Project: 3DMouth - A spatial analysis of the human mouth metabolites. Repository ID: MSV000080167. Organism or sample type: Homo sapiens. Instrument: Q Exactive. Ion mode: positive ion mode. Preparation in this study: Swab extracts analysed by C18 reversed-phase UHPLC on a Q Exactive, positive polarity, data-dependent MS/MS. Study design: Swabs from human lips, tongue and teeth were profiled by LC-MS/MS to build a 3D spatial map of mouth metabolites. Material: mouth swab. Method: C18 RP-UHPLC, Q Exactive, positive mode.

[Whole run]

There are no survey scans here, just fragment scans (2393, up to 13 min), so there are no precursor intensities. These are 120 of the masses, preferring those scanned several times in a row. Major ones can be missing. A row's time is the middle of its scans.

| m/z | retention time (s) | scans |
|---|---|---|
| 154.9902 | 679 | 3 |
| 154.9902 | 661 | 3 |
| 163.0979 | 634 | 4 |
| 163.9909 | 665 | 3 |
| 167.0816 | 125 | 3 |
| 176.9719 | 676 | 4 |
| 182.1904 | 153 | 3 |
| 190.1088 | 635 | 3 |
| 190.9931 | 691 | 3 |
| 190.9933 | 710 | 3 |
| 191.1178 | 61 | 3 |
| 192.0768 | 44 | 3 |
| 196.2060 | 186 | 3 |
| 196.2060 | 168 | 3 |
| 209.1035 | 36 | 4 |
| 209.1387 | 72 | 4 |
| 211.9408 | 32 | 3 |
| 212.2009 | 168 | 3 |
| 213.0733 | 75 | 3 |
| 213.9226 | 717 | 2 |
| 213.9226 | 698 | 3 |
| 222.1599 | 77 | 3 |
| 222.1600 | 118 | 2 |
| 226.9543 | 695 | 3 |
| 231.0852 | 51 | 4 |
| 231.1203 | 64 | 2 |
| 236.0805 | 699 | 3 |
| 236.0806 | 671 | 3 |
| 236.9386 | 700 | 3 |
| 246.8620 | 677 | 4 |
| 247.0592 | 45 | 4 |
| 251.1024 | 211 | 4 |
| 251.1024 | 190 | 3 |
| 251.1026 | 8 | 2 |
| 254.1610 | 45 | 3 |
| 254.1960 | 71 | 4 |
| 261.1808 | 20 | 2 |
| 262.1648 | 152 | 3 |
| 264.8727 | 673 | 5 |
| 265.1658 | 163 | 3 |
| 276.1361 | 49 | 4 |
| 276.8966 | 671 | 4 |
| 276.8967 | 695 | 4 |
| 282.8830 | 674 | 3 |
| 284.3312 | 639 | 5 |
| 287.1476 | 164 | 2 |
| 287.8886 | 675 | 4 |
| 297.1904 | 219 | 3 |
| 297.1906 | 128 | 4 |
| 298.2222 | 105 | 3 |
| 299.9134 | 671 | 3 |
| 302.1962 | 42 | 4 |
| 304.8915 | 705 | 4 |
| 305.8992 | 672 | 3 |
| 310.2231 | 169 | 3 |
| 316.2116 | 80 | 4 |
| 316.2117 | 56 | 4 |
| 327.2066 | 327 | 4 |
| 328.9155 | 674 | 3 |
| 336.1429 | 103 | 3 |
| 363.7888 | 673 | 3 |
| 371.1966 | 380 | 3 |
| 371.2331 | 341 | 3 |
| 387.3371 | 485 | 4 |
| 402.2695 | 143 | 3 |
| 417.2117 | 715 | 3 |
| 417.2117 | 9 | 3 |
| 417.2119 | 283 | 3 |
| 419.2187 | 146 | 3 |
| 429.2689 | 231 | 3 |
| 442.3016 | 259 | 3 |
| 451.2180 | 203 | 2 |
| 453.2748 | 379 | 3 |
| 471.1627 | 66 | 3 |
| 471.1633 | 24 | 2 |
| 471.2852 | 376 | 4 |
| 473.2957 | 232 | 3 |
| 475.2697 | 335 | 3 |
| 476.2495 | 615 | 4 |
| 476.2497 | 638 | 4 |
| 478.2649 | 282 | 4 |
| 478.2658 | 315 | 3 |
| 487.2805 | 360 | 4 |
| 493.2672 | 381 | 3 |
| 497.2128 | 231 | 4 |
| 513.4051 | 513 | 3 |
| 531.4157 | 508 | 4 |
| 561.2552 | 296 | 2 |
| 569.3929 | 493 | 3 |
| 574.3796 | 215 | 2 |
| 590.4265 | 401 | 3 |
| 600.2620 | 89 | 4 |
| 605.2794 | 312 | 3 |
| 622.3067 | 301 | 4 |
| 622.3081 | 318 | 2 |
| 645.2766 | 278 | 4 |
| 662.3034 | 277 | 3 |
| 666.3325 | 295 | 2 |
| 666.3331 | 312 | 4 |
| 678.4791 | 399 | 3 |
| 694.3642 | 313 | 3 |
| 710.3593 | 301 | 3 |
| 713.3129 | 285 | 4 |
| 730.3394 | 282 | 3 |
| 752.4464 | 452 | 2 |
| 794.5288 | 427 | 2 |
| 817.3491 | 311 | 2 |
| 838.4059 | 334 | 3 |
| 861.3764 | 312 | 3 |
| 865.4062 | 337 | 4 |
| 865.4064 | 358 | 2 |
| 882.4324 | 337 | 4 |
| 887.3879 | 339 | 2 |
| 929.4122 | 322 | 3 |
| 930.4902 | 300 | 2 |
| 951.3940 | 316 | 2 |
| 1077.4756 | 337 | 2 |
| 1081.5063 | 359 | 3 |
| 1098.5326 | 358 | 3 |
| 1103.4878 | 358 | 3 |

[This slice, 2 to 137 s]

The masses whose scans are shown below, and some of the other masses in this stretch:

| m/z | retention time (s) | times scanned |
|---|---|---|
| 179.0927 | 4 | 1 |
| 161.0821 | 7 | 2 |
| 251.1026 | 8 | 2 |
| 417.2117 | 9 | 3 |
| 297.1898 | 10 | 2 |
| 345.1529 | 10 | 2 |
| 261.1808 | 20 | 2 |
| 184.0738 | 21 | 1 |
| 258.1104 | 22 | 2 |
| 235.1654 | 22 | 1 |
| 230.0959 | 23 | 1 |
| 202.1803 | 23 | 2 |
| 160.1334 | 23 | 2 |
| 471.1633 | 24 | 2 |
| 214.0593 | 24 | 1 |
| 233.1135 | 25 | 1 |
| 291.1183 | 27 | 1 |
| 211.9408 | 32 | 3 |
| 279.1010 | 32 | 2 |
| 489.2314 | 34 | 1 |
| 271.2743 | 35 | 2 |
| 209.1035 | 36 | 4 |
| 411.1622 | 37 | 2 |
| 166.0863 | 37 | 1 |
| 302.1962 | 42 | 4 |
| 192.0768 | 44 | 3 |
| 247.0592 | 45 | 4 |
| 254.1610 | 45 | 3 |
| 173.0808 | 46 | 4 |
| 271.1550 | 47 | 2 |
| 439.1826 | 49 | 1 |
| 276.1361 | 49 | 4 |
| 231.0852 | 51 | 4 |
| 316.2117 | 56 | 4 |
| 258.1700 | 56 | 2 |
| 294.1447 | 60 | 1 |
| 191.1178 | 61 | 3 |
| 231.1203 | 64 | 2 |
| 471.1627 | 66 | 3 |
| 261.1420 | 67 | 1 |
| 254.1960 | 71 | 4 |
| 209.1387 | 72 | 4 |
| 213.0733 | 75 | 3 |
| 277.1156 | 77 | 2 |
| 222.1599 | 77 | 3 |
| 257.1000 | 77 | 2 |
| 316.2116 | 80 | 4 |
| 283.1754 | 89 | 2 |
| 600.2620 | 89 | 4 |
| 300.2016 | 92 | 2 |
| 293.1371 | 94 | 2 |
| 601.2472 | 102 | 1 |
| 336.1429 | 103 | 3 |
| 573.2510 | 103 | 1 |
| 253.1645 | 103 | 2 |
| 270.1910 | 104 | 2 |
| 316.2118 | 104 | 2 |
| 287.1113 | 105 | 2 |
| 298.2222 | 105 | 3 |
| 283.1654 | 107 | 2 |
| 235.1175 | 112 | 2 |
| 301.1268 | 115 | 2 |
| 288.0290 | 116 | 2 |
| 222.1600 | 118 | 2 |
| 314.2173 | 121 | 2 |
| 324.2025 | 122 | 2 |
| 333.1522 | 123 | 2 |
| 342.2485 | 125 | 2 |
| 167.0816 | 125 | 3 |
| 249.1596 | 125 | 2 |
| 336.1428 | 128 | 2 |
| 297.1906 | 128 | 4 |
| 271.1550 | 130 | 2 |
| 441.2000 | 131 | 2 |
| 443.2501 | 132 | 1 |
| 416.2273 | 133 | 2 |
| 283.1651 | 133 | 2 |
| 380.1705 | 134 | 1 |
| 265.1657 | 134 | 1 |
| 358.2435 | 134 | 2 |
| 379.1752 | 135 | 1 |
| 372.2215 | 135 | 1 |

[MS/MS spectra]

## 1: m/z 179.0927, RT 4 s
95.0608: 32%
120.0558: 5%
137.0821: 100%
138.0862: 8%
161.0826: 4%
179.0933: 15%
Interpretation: Ion C8H11N4O+, likely [M+H]+ of C8H10N4O; structure open. (p = 0.91).
Assigned peaks:
- 179.0933: C8H11N4O+ precursor
- 137.0821: C6H9N4+ loss of C2H2O
- 120.0558: C6H6N3+ loss of C2H5NO
- 95.0608: C5H7N2+ loss of C3H4N2O

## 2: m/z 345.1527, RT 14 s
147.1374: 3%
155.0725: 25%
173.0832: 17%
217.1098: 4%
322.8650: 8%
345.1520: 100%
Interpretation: Ion formula C14H26NaO8+; adduct and structure open. This ion alone may not settle the call. (p = 0.91).
Assigned peaks:
- 345.1520: C14H26NaO8+ precursor
- 217.1098: C10H17O5+
- 147.1374: C8H19O2+

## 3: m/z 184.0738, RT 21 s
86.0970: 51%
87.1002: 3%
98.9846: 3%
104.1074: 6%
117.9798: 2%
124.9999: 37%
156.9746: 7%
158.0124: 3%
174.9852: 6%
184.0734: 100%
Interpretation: Ion formula C5H15NO4P+; adduct and structure open. (p = 1.00). Class: Organic phosphoric acids and derivatives.
Assigned peaks:
- 184.0734: C5H15NO4P+ precursor
- 124.9999: C2H6O4P+ loss of C3H9N
- 104.1074: C5H14NO+ loss of HPO3
- 98.9846: H4O4P+ loss of C5H11N
- 86.0970: C5H12N+ loss of H3PO4

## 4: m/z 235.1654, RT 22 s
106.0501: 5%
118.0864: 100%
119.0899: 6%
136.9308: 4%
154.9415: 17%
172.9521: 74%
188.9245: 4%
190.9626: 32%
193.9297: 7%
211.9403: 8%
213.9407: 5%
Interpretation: Ion formula C10H23N2O4+; adduct and structure open. Some main peaks are unassigned, so the spectrum may be mixed.

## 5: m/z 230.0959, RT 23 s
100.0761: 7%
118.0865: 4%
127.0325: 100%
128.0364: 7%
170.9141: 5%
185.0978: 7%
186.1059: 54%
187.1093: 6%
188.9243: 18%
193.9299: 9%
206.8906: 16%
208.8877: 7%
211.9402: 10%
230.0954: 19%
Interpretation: Ion formula C9H16N3O2S+; adduct and structure open. (p = 1.00).
Assigned peaks:
- 230.0954: C9H16N3O2S+ precursor
- 186.1059: C8H16N3S+ loss of CO2
- 127.0325: C5H7N2S+
- 100.0761: C5H10NO+

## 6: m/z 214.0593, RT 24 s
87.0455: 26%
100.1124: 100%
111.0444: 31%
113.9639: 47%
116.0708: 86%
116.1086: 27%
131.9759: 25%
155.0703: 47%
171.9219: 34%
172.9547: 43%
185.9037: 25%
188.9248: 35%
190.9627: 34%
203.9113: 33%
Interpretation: Best ion formula, uncertain: C6H13KN3O3+. This ion alone may not settle the call.

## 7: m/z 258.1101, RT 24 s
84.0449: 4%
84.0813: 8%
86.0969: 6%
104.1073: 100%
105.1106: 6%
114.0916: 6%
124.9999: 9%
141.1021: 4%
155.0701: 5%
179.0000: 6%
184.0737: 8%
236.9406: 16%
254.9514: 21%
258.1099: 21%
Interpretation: Ion formula C8H21NO6P+; adduct and structure open. (p = 0.94).
Assigned peaks:
- 258.1099: C8H21NO6P+ precursor
- 184.0737: C5H15NO4P+ loss of C3H6O2
- 124.9999: C2H6O4P+
- 114.0916: C6H12NO+
- 104.1073: C5H14NO+
- 86.0969: C5H12N+
- 84.0813: C5H10N+
- 84.0449: C4H6NO+

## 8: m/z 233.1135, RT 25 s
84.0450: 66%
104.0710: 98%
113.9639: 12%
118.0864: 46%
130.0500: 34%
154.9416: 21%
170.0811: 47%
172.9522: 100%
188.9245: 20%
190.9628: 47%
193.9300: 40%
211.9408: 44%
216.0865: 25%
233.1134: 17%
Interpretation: Ion C9H17N2O5+, likely [M+H]+ of C9H16N2O5; structure open. (p = 0.81). Class: Carboxylic acids and derivatives.
Chance of each structure for C9H16N2O5 [M+H]+:
- 21% gamma-Glutamyl-2-aminobutyric acid, CCC(NC(=O)CCC(N)C(=O)O)C(=O)O
- 5% gamma-Glutamyl-GABA, NC(CCC(=O)NCCCC(=O)O)C(=O)O
- 3% CC(CNC(=O)CCC(N)C(=O)O)C(=O)O
- 71% none of these
Assigned peaks:
- 233.1134: C9H17N2O5+ precursor
- 216.0865: C9H14NO5+ loss of NH3
- 170.0811: C8H12NO3+ loss of CH5NO2
- 130.0500: C5H8NO3+
- 118.0864: C5H12NO2+
- 104.0710: C4H10NO2+
- 84.0450: C4H6NO+

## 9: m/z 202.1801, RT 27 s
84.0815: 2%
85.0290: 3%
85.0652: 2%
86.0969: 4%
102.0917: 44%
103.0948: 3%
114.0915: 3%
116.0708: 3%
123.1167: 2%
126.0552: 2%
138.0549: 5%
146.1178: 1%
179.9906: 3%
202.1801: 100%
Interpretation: C11H23NO2, [M+H]+: 4-Hydroxy-1-(2-hydroxyethyl)-2,2,6,6-tetramethylpiperidine or an isomer (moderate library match). CC1(C)CC(O)CC(C)(C)N1CCO.
Assigned peaks:
- 202.1801: C11H24NO2+ precursor
- 146.1178: C7H16NO2+ loss of C4H8
- 123.1167: C9H15+
- 102.0917: C5H12NO+
- 85.0652: C5H9O+
- 84.0815: C5H10N+

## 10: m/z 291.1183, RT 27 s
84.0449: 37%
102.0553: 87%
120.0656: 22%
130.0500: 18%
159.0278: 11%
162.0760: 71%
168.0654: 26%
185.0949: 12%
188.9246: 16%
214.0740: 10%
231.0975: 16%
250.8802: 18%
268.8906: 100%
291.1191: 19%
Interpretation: Ion C11H19N2O7+, likely [M+H]+ of C11H18N2O7; structure open. (p = 0.99). Class: Carboxylic acids and derivatives.
Assigned peaks:
- 291.1191: C11H19N2O7+ precursor
- 231.0975: C9H15N2O5+ loss of C2H4O2
- 214.0740: C9H12NO5+ loss of C2H7NO2
- 168.0654: C8H10NO3+
- 162.0760: C6H12NO4+
- 159.0278: C6H7O5+
- 130.0500: C5H8NO3+
- 120.0656: C4H10NO3+
- 102.0553: C4H8NO2+
- 84.0449: C4H6NO+

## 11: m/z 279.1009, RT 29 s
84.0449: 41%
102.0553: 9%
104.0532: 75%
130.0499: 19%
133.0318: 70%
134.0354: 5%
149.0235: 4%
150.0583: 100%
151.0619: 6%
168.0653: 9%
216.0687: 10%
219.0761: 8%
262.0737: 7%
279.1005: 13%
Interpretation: [M+H]+, C10H18N2O5S, CSCCC(NC(=O)CCC(N)C(=O)O)C(=O)O, gamma-Glutamylmethionine [level 2].
Assigned peaks:
- 279.1005: C10H19N2O5S+ precursor
- 262.0737: C10H16NO5S+ loss of NH3
- 216.0687: C9H14NO3S+ loss of CH5NO2
- 168.0653: C8H10NO3+
- 150.0583: C5H12NO2S+
- 133.0318: C5H9O2S+
- 130.0499: C5H8NO3+
- 104.0532: C4H10NS+
- 102.0553: C4H8NO2+
- 84.0449: C4H6NO+

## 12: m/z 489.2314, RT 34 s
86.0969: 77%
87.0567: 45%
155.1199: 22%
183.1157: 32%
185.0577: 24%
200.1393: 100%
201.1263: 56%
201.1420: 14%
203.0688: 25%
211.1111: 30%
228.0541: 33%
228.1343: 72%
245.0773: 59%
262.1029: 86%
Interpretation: Small ions: 155.1199 C8H15N2O+, 87.0567 C3H7N2O+, 86.0969 C5H12N+. Formula: undetermined. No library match.

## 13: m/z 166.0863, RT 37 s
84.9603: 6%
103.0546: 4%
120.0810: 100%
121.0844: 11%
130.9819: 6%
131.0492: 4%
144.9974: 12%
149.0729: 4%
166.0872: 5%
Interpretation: Best structure, with high confidence: Phenylalanine, NC(Cc1ccccc1)C(=O)O (C9H11NO2, [M+H]+). (p = 0.92). Class: Carboxylic acids and derivatives.
Chance of each structure for C9H11NO2 [M+H]+:
- 92% Phenylalanine, NC(Cc1ccccc1)C(=O)O
- 8% none of these
Assigned peaks:
- 166.0872: C9H12NO2+ precursor
- 120.0810: C8H10N+ phenylalanine immonium

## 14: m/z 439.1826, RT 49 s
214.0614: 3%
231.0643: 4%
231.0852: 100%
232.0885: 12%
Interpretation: Best ion formula, uncertain: C18H24N8NaO4+. This ion alone may not settle the call. (p = 0.58)

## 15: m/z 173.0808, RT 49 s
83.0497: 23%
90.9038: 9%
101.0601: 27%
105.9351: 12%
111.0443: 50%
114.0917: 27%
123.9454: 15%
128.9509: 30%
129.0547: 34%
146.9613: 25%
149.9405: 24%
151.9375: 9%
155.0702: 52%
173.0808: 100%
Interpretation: Ion formula C8H13O4+; adduct and structure open. May be an in-source fragment. (p = 0.99).
Assigned peaks:
- 129.0547: C6H9O3+ loss of C2H4O
- 111.0443: C6H7O2+ loss of C2H6O2
- 101.0601: C5H9O2+ loss of C3H4O2
- 83.0497: C5H7O+ loss of C3H6O3

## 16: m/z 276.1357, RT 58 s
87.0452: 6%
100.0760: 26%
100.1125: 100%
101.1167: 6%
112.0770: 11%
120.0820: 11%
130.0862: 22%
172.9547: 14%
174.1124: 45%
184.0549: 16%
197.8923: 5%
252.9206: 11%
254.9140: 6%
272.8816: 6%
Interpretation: Ion formula C14H18N3O3+; adduct and structure open. This ion alone may not settle the call. (p = 0.92).
Assigned peaks:
- 130.0862: C6H12NO2+
- 120.0820: C8H10N+
- 112.0770: C6H10NO+
- 100.1125: C6H14N+
- 100.0760: C5H10NO+
- 87.0452: C4H7O2+

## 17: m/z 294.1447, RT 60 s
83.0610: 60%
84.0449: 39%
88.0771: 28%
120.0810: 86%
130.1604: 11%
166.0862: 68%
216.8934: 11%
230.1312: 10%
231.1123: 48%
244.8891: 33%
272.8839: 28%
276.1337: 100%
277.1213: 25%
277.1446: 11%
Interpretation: [M+H]+ of C14H19N3O4; a weak lead is Gln-Phe, NC(=O)CCC(N)C(=O)NC(Cc1ccccc1)C(=O)O or something close to it. (p = 0.66). Class: Carboxylic acids and derivatives.
Assigned peaks:
- 277.1213: C14H17N2O4+ loss of NH3
- 276.1337: C14H18N3O3+ loss of H2O
- 231.1123: C13H15N2O2+ loss of CH5NO2
- 230.1312: C13H16N3O+ loss of CH2O2 + H2O
- 166.0862: C9H12NO2+
- 120.0810: C8H10N+
- 88.0771: C4H10NO+
- 84.0449: C4H6NO+
- 83.0610: C4H7N2+

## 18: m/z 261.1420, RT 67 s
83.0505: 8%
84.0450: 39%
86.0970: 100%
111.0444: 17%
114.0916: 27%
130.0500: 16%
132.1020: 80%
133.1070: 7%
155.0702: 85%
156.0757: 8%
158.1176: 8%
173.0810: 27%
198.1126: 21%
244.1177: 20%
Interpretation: C11H20N2O5, [M+H]+: gamma-Glutamylleucine or an isomer (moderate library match). OC(=O)C(CC(C)C)N=C(O)CCC(N)C(=O)O.
Assigned peaks:
- 244.1177: C11H18NO5+ loss of NH3
- 198.1126: C10H16NO3+ loss of CH5NO2
- 132.1020: C6H14NO2+
- 130.0500: C5H8NO3+
- 86.0970: C5H12N+
- 84.0450: C4H6NO+

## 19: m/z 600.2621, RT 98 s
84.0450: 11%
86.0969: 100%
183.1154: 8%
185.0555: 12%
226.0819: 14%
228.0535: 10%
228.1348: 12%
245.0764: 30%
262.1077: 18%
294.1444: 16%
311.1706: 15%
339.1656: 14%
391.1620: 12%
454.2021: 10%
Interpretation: Ion C24H38N7O11+, likely [M+H]+ of C24H37N7O11; structure open. (p = 0.92).
Assigned peaks:
- 228.1348: C10H18N3O3+
- 185.0555: C7H9N2O4+
- 86.0969: C5H12N+
- 84.0450: C4H6NO+

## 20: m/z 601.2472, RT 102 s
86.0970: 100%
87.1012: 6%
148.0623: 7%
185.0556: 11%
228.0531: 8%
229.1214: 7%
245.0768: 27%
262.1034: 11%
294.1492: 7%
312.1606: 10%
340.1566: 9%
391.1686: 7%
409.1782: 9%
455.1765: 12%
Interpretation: Ion C24H37N6O12+, likely [M+H]+ of C24H36N6O12; structure open. (p = 0.86).
Chance of each structure for C24H36N6O12 [M+H]+:
- 16% CC(C)CC(NC(=O)C(CC(=O)O)NC(=O)C1CCC(=O)N1)C(=O)NC(CC(N)=O)C(=O)NC(CCC(=O)O)C(=O)O (in silico)
- 84% none of these
Assigned peaks:
- 340.1566: C20H22NO4+
- 312.1606: C19H22NO3+
- 262.1034: C9H16N3O6+
- 86.0970: C5H12N+

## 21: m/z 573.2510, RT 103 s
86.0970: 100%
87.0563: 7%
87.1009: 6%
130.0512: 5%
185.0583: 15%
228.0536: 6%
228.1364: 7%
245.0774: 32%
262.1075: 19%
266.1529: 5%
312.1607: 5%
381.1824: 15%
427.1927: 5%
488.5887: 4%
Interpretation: Ion C23H37N6O11+, likely [M+H]+ of C23H36N6O11; structure open. (p = 0.85).
Assigned peaks:
- 312.1607: C19H22NO3+
- 130.0512: C5H8NO3+
- 87.0563: C3H7N2O+
- 86.0970: C5H12N+

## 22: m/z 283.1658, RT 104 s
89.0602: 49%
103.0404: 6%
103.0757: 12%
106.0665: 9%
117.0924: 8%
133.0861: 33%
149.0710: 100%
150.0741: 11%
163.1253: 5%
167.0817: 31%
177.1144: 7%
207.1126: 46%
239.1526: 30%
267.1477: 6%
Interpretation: Best ion formula, uncertain: C14H23N2O4+. (p = 0.53).
Assigned peaks:
- 207.1126: C11H15N2O2+ loss of C3H8O2
- 167.0817: C8H11N2O2+
- 163.1253: C10H15N2+
- 149.0710: C8H9N2O+
- 117.0924: C6H13O2+
- 106.0665: C7H8N+
- 103.0757: C5H11O2+
- 103.0404: C4H7O3+

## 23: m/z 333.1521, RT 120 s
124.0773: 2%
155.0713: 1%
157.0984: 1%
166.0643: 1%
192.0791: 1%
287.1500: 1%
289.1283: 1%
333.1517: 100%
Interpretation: Ion C13H26NaO8+, likely [M+Na]+ of C13H26O8; structure open. A better scan would help confirm this. (p = 0.74).
Assigned peaks:
- 333.1517: C13H26NaO8+ precursor
- 287.1500: C12H24NaO6+ loss of CH2O2

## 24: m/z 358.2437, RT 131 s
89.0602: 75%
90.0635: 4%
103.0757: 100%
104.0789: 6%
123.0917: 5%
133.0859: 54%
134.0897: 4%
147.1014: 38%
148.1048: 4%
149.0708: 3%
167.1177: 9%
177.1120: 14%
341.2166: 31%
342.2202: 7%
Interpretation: [M+NH4]+ of C15H32O8, probably COCCOCCOCCOCCOCCOCCOCCO. (p = 0.76).
Chance of each structure for C15H32O8 [M+NH4]+:
- 76% COCCOCCOCCOCCOCCOCCOCCO
- 24% none of these
Assigned peaks:
- 341.2166: C15H33O8+ loss of NH3
- 177.1120: C8H17O4+
- 147.1014: C7H15O3+
- 103.0757: C5H11O2+
- 89.0602: C4H9O2+

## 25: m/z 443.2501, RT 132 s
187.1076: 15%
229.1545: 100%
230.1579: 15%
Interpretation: Ion C20H35N4O7+, likely [M+H]+ of C20H34N4O7; structure open. (p = 0.94).
Chance of each structure for C20H34N4O7 [M+H]+:
- 7% CC(C)CC(NC(=O)C1CCCN1C(=O)C(NC(=O)C(N)CC(=O)O)C(C)C)C(=O)O (in silico)
- 4% CCC(C)C(NC(=O)C1CCCN1C(=O)C(NC(=O)C(N)CC(=O)O)C(C)C)C(=O)O (in silico)
- 89% none of these
Assigned peaks:
- 229.1545: C11H21N2O3+
- 187.1076: C8H15N2O3+

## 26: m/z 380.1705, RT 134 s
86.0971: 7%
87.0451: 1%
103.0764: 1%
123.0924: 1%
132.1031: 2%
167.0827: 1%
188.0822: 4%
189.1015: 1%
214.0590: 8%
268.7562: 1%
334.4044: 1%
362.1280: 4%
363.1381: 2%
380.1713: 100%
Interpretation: Ion C18H23N5NaO3+, likely [M+Na]+ of C18H23N5O3; structure open. This ion alone may not settle the call. (p = 0.73).
Assigned peaks:
- 380.1713: C18H23N5NaO3+ precursor
- 214.0590: C9H9N3NaO2+
- 132.1031: C6H14NO2+
- 123.0924: C7H11N2+
- 103.0764: C5H11O2+
- 87.0451: C4H7O2+
- 86.0971: C5H12N+

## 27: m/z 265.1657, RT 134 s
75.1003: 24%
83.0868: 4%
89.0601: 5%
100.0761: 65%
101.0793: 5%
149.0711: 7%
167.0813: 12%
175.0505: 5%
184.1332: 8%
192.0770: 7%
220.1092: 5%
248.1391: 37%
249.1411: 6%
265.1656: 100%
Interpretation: Ion C13H21N4O2+, likely [M+H]+ of C13H20N4O2; structure open. (p = 0.73).
Assigned peaks:
- 265.1656: C13H21N4O2+ precursor
- 248.1391: C13H18N3O2+ loss of NH3
- 220.1092: C11H14N3O2+ loss of C2H7N
- 192.0770: C9H10N3O2+ loss of C4H11N
- 184.1332: C10H18NO2+ loss of C3H3N3
- 167.0813: C8H11N2O2+ loss of C5H10N2
- 149.0711: C8H9N2O+
- 100.0761: C5H10NO+
- 83.0868: C6H11+

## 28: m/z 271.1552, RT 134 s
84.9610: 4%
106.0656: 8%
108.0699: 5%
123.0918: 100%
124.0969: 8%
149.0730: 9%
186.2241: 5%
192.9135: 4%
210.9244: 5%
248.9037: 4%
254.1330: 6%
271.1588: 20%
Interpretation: Best ion formula, uncertain: C15H19N4O+. (p = 0.54).
Chance of each structure for C15H18N4O [M+H]+:
- 23% 1,3-bis(5-amino-2-methylphenyl)urea, Cc1ccc(N)cc1NC(=O)Nc1cc(N)ccc1C
- 7% 1,3-bis(3-amino-4-methylphenyl)urea, Cc1ccc(NC(=O)Nc2ccc(C)c(N)c2)cc1N
- 70% none of these
Assigned peaks:
- 271.1588: C15H19N4O+ precursor
- 149.0730: C8H9N2O+
- 123.0918: C7H11N2+
- 106.0656: C7H8N+

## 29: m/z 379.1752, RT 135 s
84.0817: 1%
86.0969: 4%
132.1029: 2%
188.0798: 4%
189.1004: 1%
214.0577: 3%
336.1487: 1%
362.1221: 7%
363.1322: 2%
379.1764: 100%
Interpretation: Comes out with scan 24, and together they fit one molecule, C15H32O8, as [M+NH4]+ there and [M+K]+ here. From this scan alone: Small ions: 86.0969 C5H12N+, 84.0817 C5H10N+. Formula: undetermined. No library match.

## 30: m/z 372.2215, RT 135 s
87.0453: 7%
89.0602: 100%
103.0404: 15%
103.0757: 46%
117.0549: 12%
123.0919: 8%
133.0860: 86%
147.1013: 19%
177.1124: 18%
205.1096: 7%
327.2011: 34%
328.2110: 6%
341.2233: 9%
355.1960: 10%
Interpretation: Ion C15H34NO9+, likely [M+NH4]+ of C15H30O9; structure open. (p = 0.96). Class: Carboxylic acids and derivatives.
Chance of each structure for C15H30O9 [M+NH4]+:
- 43% O=C(O)CCOCCOCCOCCOCCOCCOCCO
- 9% COC(=O)COCCOCCOCCOCCOCCOCCO
- 48% none of these
Assigned peaks:
- 355.1960: C15H31O9+ loss of NH3
- 327.2011: C14H31O8+ loss of CH3NO
- 177.1124: C8H17O4+
- 147.1013: C7H15O3+
- 117.0549: C5H9O3+
- 103.0757: C5H11O2+
- 103.0404: C4H7O3+
- 89.0602: C4H9O2+
- 87.0453: C4H7O2+

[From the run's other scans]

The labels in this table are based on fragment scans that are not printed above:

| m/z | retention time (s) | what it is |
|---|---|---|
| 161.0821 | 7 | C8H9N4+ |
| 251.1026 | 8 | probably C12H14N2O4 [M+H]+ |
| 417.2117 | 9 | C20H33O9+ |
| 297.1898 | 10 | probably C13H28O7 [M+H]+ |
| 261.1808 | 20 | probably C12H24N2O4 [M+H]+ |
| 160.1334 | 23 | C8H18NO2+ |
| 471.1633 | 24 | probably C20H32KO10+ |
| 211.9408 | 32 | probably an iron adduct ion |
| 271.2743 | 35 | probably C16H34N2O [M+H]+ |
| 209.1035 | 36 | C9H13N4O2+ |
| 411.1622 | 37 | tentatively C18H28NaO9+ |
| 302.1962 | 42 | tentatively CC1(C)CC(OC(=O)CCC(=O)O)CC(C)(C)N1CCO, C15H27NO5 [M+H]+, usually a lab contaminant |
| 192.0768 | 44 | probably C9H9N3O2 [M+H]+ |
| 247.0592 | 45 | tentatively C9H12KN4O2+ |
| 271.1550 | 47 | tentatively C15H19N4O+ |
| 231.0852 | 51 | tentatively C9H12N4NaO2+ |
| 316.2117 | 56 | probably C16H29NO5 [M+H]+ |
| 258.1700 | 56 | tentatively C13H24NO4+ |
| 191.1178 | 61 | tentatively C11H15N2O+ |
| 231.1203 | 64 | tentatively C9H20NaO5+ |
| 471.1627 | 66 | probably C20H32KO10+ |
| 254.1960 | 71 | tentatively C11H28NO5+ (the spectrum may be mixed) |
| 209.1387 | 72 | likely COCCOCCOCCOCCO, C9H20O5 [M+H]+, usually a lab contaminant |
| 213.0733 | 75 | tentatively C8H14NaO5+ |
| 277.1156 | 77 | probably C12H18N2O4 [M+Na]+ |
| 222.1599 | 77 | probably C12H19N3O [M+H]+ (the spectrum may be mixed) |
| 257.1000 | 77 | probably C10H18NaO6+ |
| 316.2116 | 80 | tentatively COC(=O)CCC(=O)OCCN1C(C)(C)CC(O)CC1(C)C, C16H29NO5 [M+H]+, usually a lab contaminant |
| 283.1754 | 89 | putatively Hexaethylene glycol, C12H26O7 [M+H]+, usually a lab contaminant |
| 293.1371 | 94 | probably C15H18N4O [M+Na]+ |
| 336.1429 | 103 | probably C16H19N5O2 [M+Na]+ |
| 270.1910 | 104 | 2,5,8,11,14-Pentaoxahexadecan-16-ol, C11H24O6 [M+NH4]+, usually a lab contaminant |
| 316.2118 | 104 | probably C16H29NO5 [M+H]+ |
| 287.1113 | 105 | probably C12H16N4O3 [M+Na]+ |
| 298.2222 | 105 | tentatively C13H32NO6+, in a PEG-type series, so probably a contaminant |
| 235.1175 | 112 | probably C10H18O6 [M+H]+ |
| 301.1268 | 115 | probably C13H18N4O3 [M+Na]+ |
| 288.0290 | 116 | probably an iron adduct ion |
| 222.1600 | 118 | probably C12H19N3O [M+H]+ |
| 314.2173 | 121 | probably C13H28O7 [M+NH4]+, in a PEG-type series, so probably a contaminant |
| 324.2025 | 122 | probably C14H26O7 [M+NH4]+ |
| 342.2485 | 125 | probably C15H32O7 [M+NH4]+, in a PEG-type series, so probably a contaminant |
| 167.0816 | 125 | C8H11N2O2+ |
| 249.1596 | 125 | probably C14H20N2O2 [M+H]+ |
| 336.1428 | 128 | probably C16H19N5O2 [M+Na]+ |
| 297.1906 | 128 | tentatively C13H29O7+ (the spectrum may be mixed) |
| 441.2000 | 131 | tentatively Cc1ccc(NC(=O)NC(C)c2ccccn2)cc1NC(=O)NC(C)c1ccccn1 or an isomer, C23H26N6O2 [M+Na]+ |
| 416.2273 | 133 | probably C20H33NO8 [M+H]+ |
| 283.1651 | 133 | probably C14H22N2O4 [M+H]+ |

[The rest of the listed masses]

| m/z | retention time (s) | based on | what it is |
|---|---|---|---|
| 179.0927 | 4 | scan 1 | probably C8H10N4O [M+H]+ |
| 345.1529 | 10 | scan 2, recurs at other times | probably C14H26NaO8+ (perhaps background, or a peak's tail) |
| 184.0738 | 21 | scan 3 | C5H15NO4P+ |
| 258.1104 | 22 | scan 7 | C8H21NO6P+ |
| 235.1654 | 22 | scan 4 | probably C10H23N2O4+ (the spectrum may be mixed) |
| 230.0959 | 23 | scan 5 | C9H16N3O2S+ |
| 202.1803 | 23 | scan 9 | tentatively 4-Hydroxy-1-(2-hydroxyethyl)-2,2,6,6-tetramethylpiperidine or an isomer, C11H23NO2 [M+H]+, usually a lab contaminant |
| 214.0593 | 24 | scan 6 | tentatively C6H13KN3O3+ |
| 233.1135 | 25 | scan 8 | probably C9H16N2O5 [M+H]+ |
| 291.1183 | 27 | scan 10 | probably C11H18N2O7 [M+H]+ |
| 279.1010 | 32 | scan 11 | putatively gamma-Glutamylmethionine, C10H18N2O5S [M+H]+ |
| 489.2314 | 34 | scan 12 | no label |
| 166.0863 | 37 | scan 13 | Phenylalanine, C9H11NO2 [M+H]+ |
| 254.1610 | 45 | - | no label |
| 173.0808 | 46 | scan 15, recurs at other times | C8H13O4+ (perhaps background, or a peak's tail) |
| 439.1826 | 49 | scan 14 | tentatively C18H24N8NaO4+ |
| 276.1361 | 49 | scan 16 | probably C14H18N3O3+ |
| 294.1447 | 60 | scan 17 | tentatively Gln-Phe or an isomer, C14H19N3O4 [M+H]+ |
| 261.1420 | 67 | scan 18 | tentatively gamma-Glutamylleucine or an isomer, C11H20N2O5 [M+H]+ |
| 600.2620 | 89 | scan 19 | probably C24H37N7O11 [M+H]+ |
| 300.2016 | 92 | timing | probably [M+NH4]+ of the molecule that gives 283.1754 (putatively Hexaethylene glycol), usually a lab contaminant |
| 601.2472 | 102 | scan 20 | probably C24H36N6O12 [M+H]+ |
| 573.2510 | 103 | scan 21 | probably C23H36N6O11 [M+H]+ |
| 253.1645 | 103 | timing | probably [M+H]+ of the molecule that gives 270.1910 (2,5,8,11,14-Pentaoxahexadecan-16-ol), usually a lab contaminant |
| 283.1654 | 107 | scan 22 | tentatively C14H23N2O4+ |
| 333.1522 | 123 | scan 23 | probably C13H26O8 [M+Na]+ |
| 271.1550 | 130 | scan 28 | tentatively C15H19N4O+ |
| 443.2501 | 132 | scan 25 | probably C20H34N4O7 [M+H]+ |
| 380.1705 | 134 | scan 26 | probably C18H23N5O3 [M+Na]+ |
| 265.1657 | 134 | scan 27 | probably C13H20N4O2 [M+H]+ |
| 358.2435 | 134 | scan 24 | likely COCCOCCOCCOCCOCCOCCOCCO, C15H32O8 [M+NH4]+, usually a lab contaminant |
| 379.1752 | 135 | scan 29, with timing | probably [M+K]+ of the molecule that gives 358.2435 (likely COCCOCCOCCOCCOCCOCCOCCO), usually a lab contaminant |
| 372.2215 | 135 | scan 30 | probably C15H30O9 [M+NH4]+ |

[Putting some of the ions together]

- At 89 s, 2 masses probably come from one molecule, putatively Hexaethylene glycol (C12H26O7), usually a lab contaminant: 283.1754 [M+H]+ and 300.2016 [M+NH4]+.
- At 104 s, 2 masses probably come from one molecule, 2,5,8,11,14-Pentaoxahexadecan-16-ol (C11H24O6), usually a lab contaminant: 270.1910 [M+NH4]+ and 253.1645 [M+H]+.
- At 134 s, 2 masses probably come from one molecule, likely COCCOCCOCCOCCOCCOCCOCCO (C15H32O8), usually a lab contaminant: 358.2435 [M+NH4]+ and 379.1752 [M+K]+.